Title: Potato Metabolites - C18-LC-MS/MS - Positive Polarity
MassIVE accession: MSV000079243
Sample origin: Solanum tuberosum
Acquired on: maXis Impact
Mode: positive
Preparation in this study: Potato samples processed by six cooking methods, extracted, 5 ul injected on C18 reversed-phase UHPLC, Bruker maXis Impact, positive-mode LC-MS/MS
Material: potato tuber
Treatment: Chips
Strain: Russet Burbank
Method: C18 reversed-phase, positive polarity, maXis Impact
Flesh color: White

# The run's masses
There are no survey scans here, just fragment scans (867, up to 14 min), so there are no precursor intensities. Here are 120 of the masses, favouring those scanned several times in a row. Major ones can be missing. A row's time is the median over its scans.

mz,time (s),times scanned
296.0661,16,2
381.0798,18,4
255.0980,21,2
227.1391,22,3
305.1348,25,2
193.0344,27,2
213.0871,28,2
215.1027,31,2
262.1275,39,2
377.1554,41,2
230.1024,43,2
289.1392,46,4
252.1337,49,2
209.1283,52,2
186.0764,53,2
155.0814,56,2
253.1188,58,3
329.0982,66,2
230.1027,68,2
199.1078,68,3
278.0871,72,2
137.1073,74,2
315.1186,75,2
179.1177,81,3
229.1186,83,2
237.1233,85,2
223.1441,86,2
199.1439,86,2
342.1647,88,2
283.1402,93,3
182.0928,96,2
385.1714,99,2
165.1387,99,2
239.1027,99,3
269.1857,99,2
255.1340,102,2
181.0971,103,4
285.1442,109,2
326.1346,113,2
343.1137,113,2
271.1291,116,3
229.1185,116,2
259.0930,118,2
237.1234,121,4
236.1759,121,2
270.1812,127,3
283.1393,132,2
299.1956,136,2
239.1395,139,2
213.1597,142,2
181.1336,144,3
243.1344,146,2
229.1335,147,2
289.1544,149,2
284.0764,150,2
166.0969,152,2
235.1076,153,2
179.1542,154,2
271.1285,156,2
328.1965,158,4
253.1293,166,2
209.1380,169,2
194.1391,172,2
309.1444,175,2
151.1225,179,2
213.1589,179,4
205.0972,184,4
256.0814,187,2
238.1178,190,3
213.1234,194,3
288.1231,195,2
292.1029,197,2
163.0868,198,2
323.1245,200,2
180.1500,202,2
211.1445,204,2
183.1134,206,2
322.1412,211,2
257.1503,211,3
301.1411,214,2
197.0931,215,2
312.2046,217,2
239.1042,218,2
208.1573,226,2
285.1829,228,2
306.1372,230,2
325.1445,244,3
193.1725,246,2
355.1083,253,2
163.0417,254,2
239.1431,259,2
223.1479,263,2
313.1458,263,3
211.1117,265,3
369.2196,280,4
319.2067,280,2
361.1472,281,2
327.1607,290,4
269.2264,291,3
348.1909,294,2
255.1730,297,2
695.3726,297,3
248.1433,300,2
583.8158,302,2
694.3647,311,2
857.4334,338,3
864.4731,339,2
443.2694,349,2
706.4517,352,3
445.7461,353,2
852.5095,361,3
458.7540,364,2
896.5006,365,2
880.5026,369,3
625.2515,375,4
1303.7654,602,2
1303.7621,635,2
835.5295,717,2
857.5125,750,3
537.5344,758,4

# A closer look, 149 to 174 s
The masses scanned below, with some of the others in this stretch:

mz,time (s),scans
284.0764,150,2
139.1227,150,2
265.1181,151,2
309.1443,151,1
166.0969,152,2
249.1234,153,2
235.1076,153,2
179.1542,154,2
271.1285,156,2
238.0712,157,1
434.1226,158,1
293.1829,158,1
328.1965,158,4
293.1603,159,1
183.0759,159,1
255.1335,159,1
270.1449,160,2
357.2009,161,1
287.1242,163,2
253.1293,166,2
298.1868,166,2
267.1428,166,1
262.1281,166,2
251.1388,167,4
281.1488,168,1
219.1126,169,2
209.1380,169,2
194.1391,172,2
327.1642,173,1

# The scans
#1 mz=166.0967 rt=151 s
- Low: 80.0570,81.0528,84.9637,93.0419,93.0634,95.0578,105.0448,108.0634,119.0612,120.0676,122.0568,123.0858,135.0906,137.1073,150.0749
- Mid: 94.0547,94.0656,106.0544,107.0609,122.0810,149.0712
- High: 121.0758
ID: Likely formula C8H11N3O ([M+H]+, ion C8H12N3O+).
Fragment ions:
149.0712: C8H9N2O+ loss of NH3
121.0758: C7H9N2+ loss of CH3NO
119.0612: C7H7N2+ loss of CH5NO
107.0609: C6H7N2+ loss of C2H5NO
94.0656: C6H8N+ loss of C2H4N2O

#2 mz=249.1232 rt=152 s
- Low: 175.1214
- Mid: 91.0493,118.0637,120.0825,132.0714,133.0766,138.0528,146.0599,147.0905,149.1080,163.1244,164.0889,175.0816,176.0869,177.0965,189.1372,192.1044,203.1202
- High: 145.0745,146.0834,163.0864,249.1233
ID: Likely formula C13H16N2O3 ([M+H]+, ion C13H17N2O3+).
Fragment ions:
249.1233: C13H17N2O3+ precursor
163.0864: C9H11N2O+ loss of C4H6O2
149.1080: C9H13N2+
146.0834: C9H10N2+•
146.0599: C9H8NO+
133.0766: C8H9N2+
91.0493: C2H7N2O2+

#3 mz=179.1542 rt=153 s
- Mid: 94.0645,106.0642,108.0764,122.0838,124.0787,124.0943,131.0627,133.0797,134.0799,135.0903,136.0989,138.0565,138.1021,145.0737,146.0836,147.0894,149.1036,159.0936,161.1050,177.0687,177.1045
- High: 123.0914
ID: Likely formula C11H18N2 ([M+H]+, ion C11H19N2+).
Ranked candidates for C11H18N2 [M+H]+:
0.13 Cc1cnc(C)c(CCC(C)C)n1
0.06 2,5-Dimethyl-3-(2-methylbutyl)pyrazine, CCC(C)Cc1nc(C)cnc1C
0.04 CC(C)Cc1cnc(C(C)C)cn1
0.77 something else
Fragment ions:
123.0914: C7H11N2+ loss of C4H8
122.0838: C7H10N2+•
106.0642: C7H8N+ loss of C4H11N
94.0645: C6H8N+ loss of C5H11N

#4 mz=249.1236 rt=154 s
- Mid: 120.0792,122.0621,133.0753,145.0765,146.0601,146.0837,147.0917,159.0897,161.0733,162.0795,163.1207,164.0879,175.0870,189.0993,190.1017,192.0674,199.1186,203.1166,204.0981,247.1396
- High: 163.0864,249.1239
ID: Likely formula C13H16N2O3 ([M+H]+, ion C13H17N2O3+).
Fragment ions:
249.1239: C13H17N2O3+ precursor
203.1166: C12H15N2O+ loss of CH2O2
175.0870: C10H11N2O+ loss of C3H6O2
163.0864: C9H11N2O+ loss of C4H6O2
146.0837: C9H10N2+•
146.0601: C9H8NO+
145.0765: C9H9N2+
133.0753: C8H9N2+

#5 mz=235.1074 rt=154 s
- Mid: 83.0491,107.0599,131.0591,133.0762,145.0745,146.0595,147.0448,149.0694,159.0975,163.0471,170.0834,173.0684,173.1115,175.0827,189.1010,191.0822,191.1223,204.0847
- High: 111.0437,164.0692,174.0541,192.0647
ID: The ion is C12H15N2O3+.
Fragment ions:
192.0647: C10H10NO3+ loss of C2H5N
191.0822: C10H11N2O2+ loss of C2H4O
189.1010: C11H13N2O+ loss of CH2O2
174.0541: C10H8NO2+ loss of C2H7NO
170.0834: C11H10N2+•
164.0692: C9H10NO2+ loss of C3H5NO
147.0448: C9H7O2+ loss of C3H8N2O
146.0595: C9H8NO+ loss of C3H7NO2
133.0762: C8H9N2+
131.0591: C8H7N2+
111.0437: C6H7O2+
107.0599: C6H7N2+
83.0491: C5H7O+

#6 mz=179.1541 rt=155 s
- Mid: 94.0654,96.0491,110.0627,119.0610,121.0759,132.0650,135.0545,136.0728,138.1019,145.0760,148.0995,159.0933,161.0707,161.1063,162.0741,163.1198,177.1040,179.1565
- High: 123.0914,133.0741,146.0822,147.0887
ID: Likely formula C11H18N2 ([M+H]+, ion C11H19N2+). Much of the strong signal is not assigned to this ion.

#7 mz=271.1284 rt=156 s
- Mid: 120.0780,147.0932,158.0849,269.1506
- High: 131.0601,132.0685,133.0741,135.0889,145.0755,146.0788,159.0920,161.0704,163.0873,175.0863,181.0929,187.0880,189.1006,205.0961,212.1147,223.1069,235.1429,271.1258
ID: Best ion formula, uncertain: C12H19N2O5+.
Ranked candidates for C12H18N2O5 [M+H]+:
0.18 6-(phenylhydrazinylidene)hexane-1,2,3,4,5-pentol, OCC(O)C(O)C(O)C(O)C=NNc1ccccc1
0.08 OCC(O)C=Cc1cnc(CC(O)C(O)CO)cn1
0.74 something else
Fragment ions:
271.1258: C12H19N2O5+ precursor
223.1069: C11H15N2O3+ loss of CH4O2
212.1147: C10H16N2O3+•
205.0961: C11H13N2O2+
189.1006: C11H13N2O+
175.0863: C10H11N2O+
163.0873: C9H11N2O+
161.0704: C9H9N2O+
159.0920: C10H11N2+
158.0849: C10H10N2+•
145.0755: C9H9N2+
132.0685: C8H8N2+•
131.0601: C8H7N2+

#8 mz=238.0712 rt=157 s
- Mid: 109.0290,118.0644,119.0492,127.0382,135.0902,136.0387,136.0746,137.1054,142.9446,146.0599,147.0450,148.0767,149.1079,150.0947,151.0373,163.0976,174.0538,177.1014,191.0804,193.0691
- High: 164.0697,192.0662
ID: Likely formula C11H11NO5 ([M+H]+, ion C11H12NO5+).
Fragment ions:
192.0662: C10H10NO3+ loss of CH2O2
174.0538: C10H8NO2+ loss of CH2O2 + H2O
164.0697: C9H10NO2+ loss of C2H2O3
148.0767: C9H10NO+ loss of C2H2O4
147.0450: C9H7O2+ loss of C2H5NO3
146.0599: C9H8NO+ loss of C2H4O4
136.0746: C8H10NO+
136.0387: C7H6NO2+
127.0382: C6H7O3+
119.0492: C8H7O+
118.0644: C8H8N+
109.0290: C6H5O2+

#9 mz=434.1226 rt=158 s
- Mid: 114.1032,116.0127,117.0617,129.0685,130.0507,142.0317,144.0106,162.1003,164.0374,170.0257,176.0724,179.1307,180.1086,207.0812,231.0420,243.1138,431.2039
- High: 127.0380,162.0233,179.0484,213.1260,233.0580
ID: Likely formula C16H23N3O9S ([M+H]+, ion C16H24N3O9S+). Likely class: Carboxylic acids and derivatives. A better scan would help confirm this.
Fragment ions:
243.1138: C14H15N2O2+
231.0420: C8H11N2O4S+
179.1307: C11H17NO+•
170.0257: C7H8NO2S+
164.0374: C5H10NO3S+
162.0233: C8H6N2S+•
144.0106: C5H6NO2S+
142.0317: C6H8NOS+
130.0507: C5H8NO3+
127.0380: C6H7O3+
114.1032: C5H12N3+

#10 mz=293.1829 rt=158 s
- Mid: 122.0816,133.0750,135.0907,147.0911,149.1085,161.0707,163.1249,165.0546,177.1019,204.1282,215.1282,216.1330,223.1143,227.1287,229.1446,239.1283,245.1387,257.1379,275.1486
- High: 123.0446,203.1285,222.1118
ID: By mass alone: 122.0816 C4H12NO3+. Formula: undetermined. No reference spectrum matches.

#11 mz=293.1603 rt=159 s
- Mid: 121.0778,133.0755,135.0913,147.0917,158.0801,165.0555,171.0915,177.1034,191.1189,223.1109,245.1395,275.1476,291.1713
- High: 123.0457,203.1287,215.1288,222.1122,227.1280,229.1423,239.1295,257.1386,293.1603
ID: Neutral losses: 2 H2O to 257.1386, 3 H2O to 239.1295. By mass alone: 133.0755 C8H9N2+. Candidate ion formulas, none certain: C14H21N4O3+ 0.30. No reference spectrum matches.

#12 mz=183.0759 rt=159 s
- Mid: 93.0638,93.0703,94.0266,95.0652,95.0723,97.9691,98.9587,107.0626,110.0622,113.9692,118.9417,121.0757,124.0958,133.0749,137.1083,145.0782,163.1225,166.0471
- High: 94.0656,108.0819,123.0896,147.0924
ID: Likely formula C8H10N2O3 ([M+H]+, ion C8H11N2O3+). Much of the strong signal is not assigned to this ion.

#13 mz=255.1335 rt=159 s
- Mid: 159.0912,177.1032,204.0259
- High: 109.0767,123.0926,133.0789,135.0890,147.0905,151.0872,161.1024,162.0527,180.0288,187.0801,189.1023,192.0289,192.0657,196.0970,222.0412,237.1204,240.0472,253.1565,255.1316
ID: Best ion formula, uncertain: C12H19N2O4+.

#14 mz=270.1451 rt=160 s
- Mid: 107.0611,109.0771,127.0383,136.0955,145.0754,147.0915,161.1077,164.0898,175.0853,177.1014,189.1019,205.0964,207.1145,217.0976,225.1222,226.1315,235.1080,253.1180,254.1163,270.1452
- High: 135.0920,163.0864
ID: Likely formula C12H19N3O4 ([M+H]+, ion C12H20N3O4+).
Fragment ions:
270.1452: C12H20N3O4+ precursor
253.1180: C12H17N2O4+ loss of NH3
235.1080: C12H15N2O3+ loss of H2O + NH3
225.1222: C11H17N2O3+ loss of CH3NO
217.0976: C12H13N2O2+ loss of 2 H2O + NH3
205.0964: C11H13N2O2+
189.1019: C11H13N2O+
177.1014: C10H13N2O+ loss of C2H7NO3
175.0853: C10H11N2O+
163.0864: C9H11N2O+
161.1077: C10H13N2+
145.0754: C9H9N2+
127.0383: C6H7O3+
109.0771: C6H9N2+
107.0611: C6H7N2+

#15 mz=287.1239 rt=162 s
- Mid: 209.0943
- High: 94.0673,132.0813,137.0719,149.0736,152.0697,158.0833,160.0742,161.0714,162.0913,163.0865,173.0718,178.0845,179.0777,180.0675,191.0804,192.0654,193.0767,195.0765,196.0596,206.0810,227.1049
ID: Neutral losses: C3H9NO2 to 196.0596. By mass alone: 132.0813 C9H10N+. Candidate ion formulas, none certain: C12H19N2O6+ 0.21. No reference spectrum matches.

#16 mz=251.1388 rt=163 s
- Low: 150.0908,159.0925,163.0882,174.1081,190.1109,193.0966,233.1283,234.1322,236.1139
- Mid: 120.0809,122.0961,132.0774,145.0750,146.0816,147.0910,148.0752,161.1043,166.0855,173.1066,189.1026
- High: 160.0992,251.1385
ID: The ion is C13H19N2O3+.
Fragment ions:
251.1385: C13H19N2O3+ precursor
233.1283: C13H17N2O2+ loss of H2O
193.0966: C10H13N2O2+ loss of C3H6O
189.1026: C11H13N2O+ loss of C2H6O2
173.1066: C11H13N2+ loss of C2H6O3
166.0855: C9H12NO2+ loss of C4H7NO
160.0992: C10H12N2+•
159.0925: C10H11N2+ loss of C3H8O3
150.0908: C9H12NO+
148.0752: C9H10NO+
146.0816: C6H12NO3+
145.0750: C9H9N2+
122.0961: C8H12N+
120.0809: C8H10N+

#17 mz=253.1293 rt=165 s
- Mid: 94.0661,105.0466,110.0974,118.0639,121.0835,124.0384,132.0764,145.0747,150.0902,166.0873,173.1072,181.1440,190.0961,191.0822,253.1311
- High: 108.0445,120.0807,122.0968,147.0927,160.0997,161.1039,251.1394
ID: Best ion formula, uncertain: C11H17N4O3+.
Fragment ions:
253.1311: C11H17N4O3+ precursor
191.0822: C10H11N2O2+ loss of CH6N2O
190.0961: C10H12N3O+ loss of CH5NO2
181.1440: C9H17N4+ loss of C2O3
166.0873: C9H12NO2+ loss of C2H5N3O
160.0997: C10H12N2+•
145.0747: C9H9N2+
132.0764: C4H10N3O2+
124.0384: C6H6NO2+
122.0968: C8H12N+
120.0807: C8H10N+
118.0639: C8H8N+
110.0974: C7H12N+
108.0445: C6H6NO+
94.0661: C6H8N+

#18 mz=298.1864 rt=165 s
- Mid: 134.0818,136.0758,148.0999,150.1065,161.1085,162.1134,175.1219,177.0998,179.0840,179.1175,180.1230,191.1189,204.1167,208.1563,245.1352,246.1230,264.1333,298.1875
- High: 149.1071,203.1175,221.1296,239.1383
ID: Best ion formula, uncertain: C13H24N5O3+.
Fragment ions:
298.1875: C13H24N5O3+ precursor
239.1383: C12H19N2O3+ loss of CH5N3
221.1296: C12H17N2O2+ loss of CH7N3O
208.1563: C10H18N5+ loss of C3H6O3
203.1175: C12H15N2O+
191.1189: C11H15N2O+
180.1230: C8H14N5+
179.1175: C10H15N2O+
177.0998: C8H11N5+•
175.1219: C11H15N2+
162.1134: C7H16NO3+
149.1071: C9H13N2+
148.0999: C9H12N2+•
136.0758: C8H10NO+
134.0818: C5H12NO3+

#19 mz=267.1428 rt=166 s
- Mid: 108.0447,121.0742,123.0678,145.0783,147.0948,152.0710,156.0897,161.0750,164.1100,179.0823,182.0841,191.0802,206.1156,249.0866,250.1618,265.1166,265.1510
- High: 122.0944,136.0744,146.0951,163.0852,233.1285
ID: Formula: undetermined. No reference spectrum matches.

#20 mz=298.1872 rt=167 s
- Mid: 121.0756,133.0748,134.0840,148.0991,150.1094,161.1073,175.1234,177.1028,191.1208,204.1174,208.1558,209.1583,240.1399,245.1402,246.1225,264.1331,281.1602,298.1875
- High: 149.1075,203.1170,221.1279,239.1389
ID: Best ion formula, uncertain: C13H24N5O3+.
Fragment ions:
298.1875: C13H24N5O3+ precursor
281.1602: C13H21N4O3+ loss of NH3
245.1402: C13H17N4O+ loss of 2 H2O + NH3
239.1389: C12H19N2O3+ loss of CH5N3
221.1279: C12H17N2O2+ loss of CH7N3O
208.1558: C10H18N5+ loss of C3H6O3
203.1170: C12H15N2O+
177.1028: C10H13N2O+
175.1234: C11H15N2+
161.1073: C10H13N2+
149.1075: C9H13N2+
148.0991: C9H12N2+•
133.0748: C8H9N2+
121.0756: C7H9N2+

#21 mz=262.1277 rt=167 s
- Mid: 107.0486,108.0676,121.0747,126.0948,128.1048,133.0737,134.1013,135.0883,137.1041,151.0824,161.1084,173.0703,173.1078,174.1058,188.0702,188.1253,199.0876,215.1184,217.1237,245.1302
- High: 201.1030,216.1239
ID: Best ion formula, uncertain: C11H20NO6+. Much of the strong signal is not assigned to this ion.

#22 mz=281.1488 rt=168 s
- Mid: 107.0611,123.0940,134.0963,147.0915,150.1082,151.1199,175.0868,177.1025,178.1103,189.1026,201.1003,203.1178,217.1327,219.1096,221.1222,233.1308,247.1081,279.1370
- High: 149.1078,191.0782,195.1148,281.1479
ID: Neutral losses: CH2O2 + H2O to 217.1327, C5H8O4 to 149.1078. By mass alone: 134.0963 C9H12N+. Formula: undetermined. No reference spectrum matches.

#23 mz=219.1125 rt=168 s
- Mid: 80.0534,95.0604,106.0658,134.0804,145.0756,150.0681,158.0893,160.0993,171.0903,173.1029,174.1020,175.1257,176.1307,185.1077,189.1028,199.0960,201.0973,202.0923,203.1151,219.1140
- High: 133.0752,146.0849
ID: Likely formula C12H14N2O2 ([M+H]+, ion C12H15N2O2+).
Ranked candidates for C12H14N2O2 [M+H]+:
0.10 7-methyl-2-propyl-3H-benzimidazole-5-carboxylic acid, CCCc1nc2c(C)cc(C(=O)O)cc2[nH]1
0.03 8-acetyl-4-methyl-2,3-dihydro-1H-quinoxaline-6-carbaldehyde, CC(=O)c1cc(C=O)cc2c1NCCN2C
0.87 something else
Fragment ions:
219.1140: C12H15N2O2+ precursor
189.1028: C11H13N2O+ loss of CH2O
171.0903: C11H11N2+ loss of CH4O2
146.0849: C9H10N2+•
145.0756: C9H9N2+ loss of C3H6O2
133.0752: C8H9N2+ loss of C4H6O2
106.0658: C7H8N+
95.0604: C5H7N2+

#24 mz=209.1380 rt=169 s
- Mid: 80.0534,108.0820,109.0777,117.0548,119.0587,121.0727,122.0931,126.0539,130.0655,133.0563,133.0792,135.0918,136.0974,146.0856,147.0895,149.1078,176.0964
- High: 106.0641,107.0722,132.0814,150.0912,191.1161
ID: By mass alone: 136.0974 C5H14NO3+. Formula: undetermined. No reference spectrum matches.

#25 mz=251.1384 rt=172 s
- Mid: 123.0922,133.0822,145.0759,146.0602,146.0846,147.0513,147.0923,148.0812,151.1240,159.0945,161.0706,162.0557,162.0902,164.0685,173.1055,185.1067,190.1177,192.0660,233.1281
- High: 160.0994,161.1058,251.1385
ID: Likely formula C13H18N2O3 ([M+H]+, ion C13H19N2O3+).
Fragment ions:
251.1385: C13H19N2O3+ precursor
233.1281: C13H17N2O2+ loss of H2O
192.0660: C10H10NO3+ loss of C3H9N
185.1067: C12H13N2+
162.0902: C10H12NO+ loss of C3H7NO2
162.0557: C9H8NO2+ loss of C4H11NO
161.0706: C9H9N2O+ loss of C4H10O2
160.0994: C10H12N2+•
151.1240: C9H15N2+
146.0846: C9H10N2+•
146.0602: C9H8NO+
145.0759: C9H9N2+
123.0922: C7H11N2+

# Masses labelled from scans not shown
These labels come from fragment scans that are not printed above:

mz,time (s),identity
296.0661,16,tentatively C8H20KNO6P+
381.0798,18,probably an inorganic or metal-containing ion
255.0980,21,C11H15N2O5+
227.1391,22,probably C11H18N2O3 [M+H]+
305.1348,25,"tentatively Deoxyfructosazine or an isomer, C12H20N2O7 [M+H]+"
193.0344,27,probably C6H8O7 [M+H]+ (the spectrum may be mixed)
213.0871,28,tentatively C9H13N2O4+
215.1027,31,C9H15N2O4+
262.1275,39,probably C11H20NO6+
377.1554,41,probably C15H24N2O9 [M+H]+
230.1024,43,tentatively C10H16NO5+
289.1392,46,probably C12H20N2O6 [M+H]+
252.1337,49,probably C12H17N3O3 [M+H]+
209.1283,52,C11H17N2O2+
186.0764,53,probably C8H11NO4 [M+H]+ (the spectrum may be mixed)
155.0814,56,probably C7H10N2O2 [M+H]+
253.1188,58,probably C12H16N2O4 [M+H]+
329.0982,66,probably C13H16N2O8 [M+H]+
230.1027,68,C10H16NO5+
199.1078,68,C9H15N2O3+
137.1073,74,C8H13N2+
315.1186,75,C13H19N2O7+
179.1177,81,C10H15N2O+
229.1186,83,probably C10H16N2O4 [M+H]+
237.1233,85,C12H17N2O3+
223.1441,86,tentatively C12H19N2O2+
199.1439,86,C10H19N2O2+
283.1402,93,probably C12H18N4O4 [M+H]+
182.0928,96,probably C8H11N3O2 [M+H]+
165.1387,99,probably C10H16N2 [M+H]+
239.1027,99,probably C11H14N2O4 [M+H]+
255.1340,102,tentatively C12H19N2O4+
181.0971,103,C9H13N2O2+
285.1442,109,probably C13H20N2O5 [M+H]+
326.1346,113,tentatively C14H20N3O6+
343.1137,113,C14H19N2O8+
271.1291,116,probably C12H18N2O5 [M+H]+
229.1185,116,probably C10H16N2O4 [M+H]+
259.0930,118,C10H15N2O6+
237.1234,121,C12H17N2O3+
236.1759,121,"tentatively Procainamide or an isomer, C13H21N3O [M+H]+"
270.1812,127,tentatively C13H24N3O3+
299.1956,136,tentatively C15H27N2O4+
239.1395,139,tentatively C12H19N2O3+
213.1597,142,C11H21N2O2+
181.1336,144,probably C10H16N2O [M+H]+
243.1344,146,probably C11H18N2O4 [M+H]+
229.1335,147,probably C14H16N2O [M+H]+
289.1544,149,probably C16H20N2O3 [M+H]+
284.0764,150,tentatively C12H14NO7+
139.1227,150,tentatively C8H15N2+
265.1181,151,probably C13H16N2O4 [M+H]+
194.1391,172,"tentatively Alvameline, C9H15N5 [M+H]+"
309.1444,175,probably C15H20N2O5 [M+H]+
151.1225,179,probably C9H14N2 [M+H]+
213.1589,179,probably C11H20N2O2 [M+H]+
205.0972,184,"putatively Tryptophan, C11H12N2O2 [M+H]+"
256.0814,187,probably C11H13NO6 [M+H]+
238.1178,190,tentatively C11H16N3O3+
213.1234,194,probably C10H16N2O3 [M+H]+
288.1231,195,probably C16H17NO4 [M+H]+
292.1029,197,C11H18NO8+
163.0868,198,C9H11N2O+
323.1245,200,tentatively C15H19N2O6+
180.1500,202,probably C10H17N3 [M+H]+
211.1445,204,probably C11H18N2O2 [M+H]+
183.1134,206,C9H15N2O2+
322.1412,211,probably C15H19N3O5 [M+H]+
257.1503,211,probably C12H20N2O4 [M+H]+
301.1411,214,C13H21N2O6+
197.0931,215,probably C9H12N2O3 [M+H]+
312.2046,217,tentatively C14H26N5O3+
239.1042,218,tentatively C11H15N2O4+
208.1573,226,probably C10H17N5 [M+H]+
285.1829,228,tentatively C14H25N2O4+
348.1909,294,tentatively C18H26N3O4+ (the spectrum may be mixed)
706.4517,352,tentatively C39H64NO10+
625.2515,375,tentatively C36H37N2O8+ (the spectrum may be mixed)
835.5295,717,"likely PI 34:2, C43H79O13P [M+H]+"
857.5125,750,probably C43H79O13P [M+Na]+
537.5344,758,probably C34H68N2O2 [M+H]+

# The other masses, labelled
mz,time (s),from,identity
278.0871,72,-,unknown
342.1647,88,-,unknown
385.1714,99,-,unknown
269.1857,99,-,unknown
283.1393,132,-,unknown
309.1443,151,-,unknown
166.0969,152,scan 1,probably C8H11N3O [M+H]+
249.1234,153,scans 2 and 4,probably C13H16N2O3 [M+H]+
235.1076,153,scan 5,C12H15N2O3+
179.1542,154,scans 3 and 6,probably C11H18N2 [M+H]+
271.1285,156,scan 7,tentatively C12H19N2O5+
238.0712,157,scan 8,probably C11H11NO5 [M+H]+
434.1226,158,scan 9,probably C16H23N3O9S [M+H]+
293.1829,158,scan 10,unknown
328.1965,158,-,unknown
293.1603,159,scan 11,unknown
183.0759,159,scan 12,probably C8H10N2O3 [M+H]+ (the spectrum may be mixed)
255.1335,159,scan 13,tentatively C12H19N2O4+
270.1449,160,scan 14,probably C12H19N3O4 [M+H]+
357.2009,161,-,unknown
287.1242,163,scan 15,unknown
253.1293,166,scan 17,tentatively C11H17N4O3+
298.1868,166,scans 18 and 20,tentatively C13H24N5O3+
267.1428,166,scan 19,unknown
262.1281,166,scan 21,tentatively C11H20NO6+ (the spectrum may be mixed)
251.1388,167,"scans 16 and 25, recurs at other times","probably C13H18N2O3 [M+H]+ (perhaps background, or a peak's tail)"
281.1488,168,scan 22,unknown
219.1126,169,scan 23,probably C12H14N2O2 [M+H]+
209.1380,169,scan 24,unknown
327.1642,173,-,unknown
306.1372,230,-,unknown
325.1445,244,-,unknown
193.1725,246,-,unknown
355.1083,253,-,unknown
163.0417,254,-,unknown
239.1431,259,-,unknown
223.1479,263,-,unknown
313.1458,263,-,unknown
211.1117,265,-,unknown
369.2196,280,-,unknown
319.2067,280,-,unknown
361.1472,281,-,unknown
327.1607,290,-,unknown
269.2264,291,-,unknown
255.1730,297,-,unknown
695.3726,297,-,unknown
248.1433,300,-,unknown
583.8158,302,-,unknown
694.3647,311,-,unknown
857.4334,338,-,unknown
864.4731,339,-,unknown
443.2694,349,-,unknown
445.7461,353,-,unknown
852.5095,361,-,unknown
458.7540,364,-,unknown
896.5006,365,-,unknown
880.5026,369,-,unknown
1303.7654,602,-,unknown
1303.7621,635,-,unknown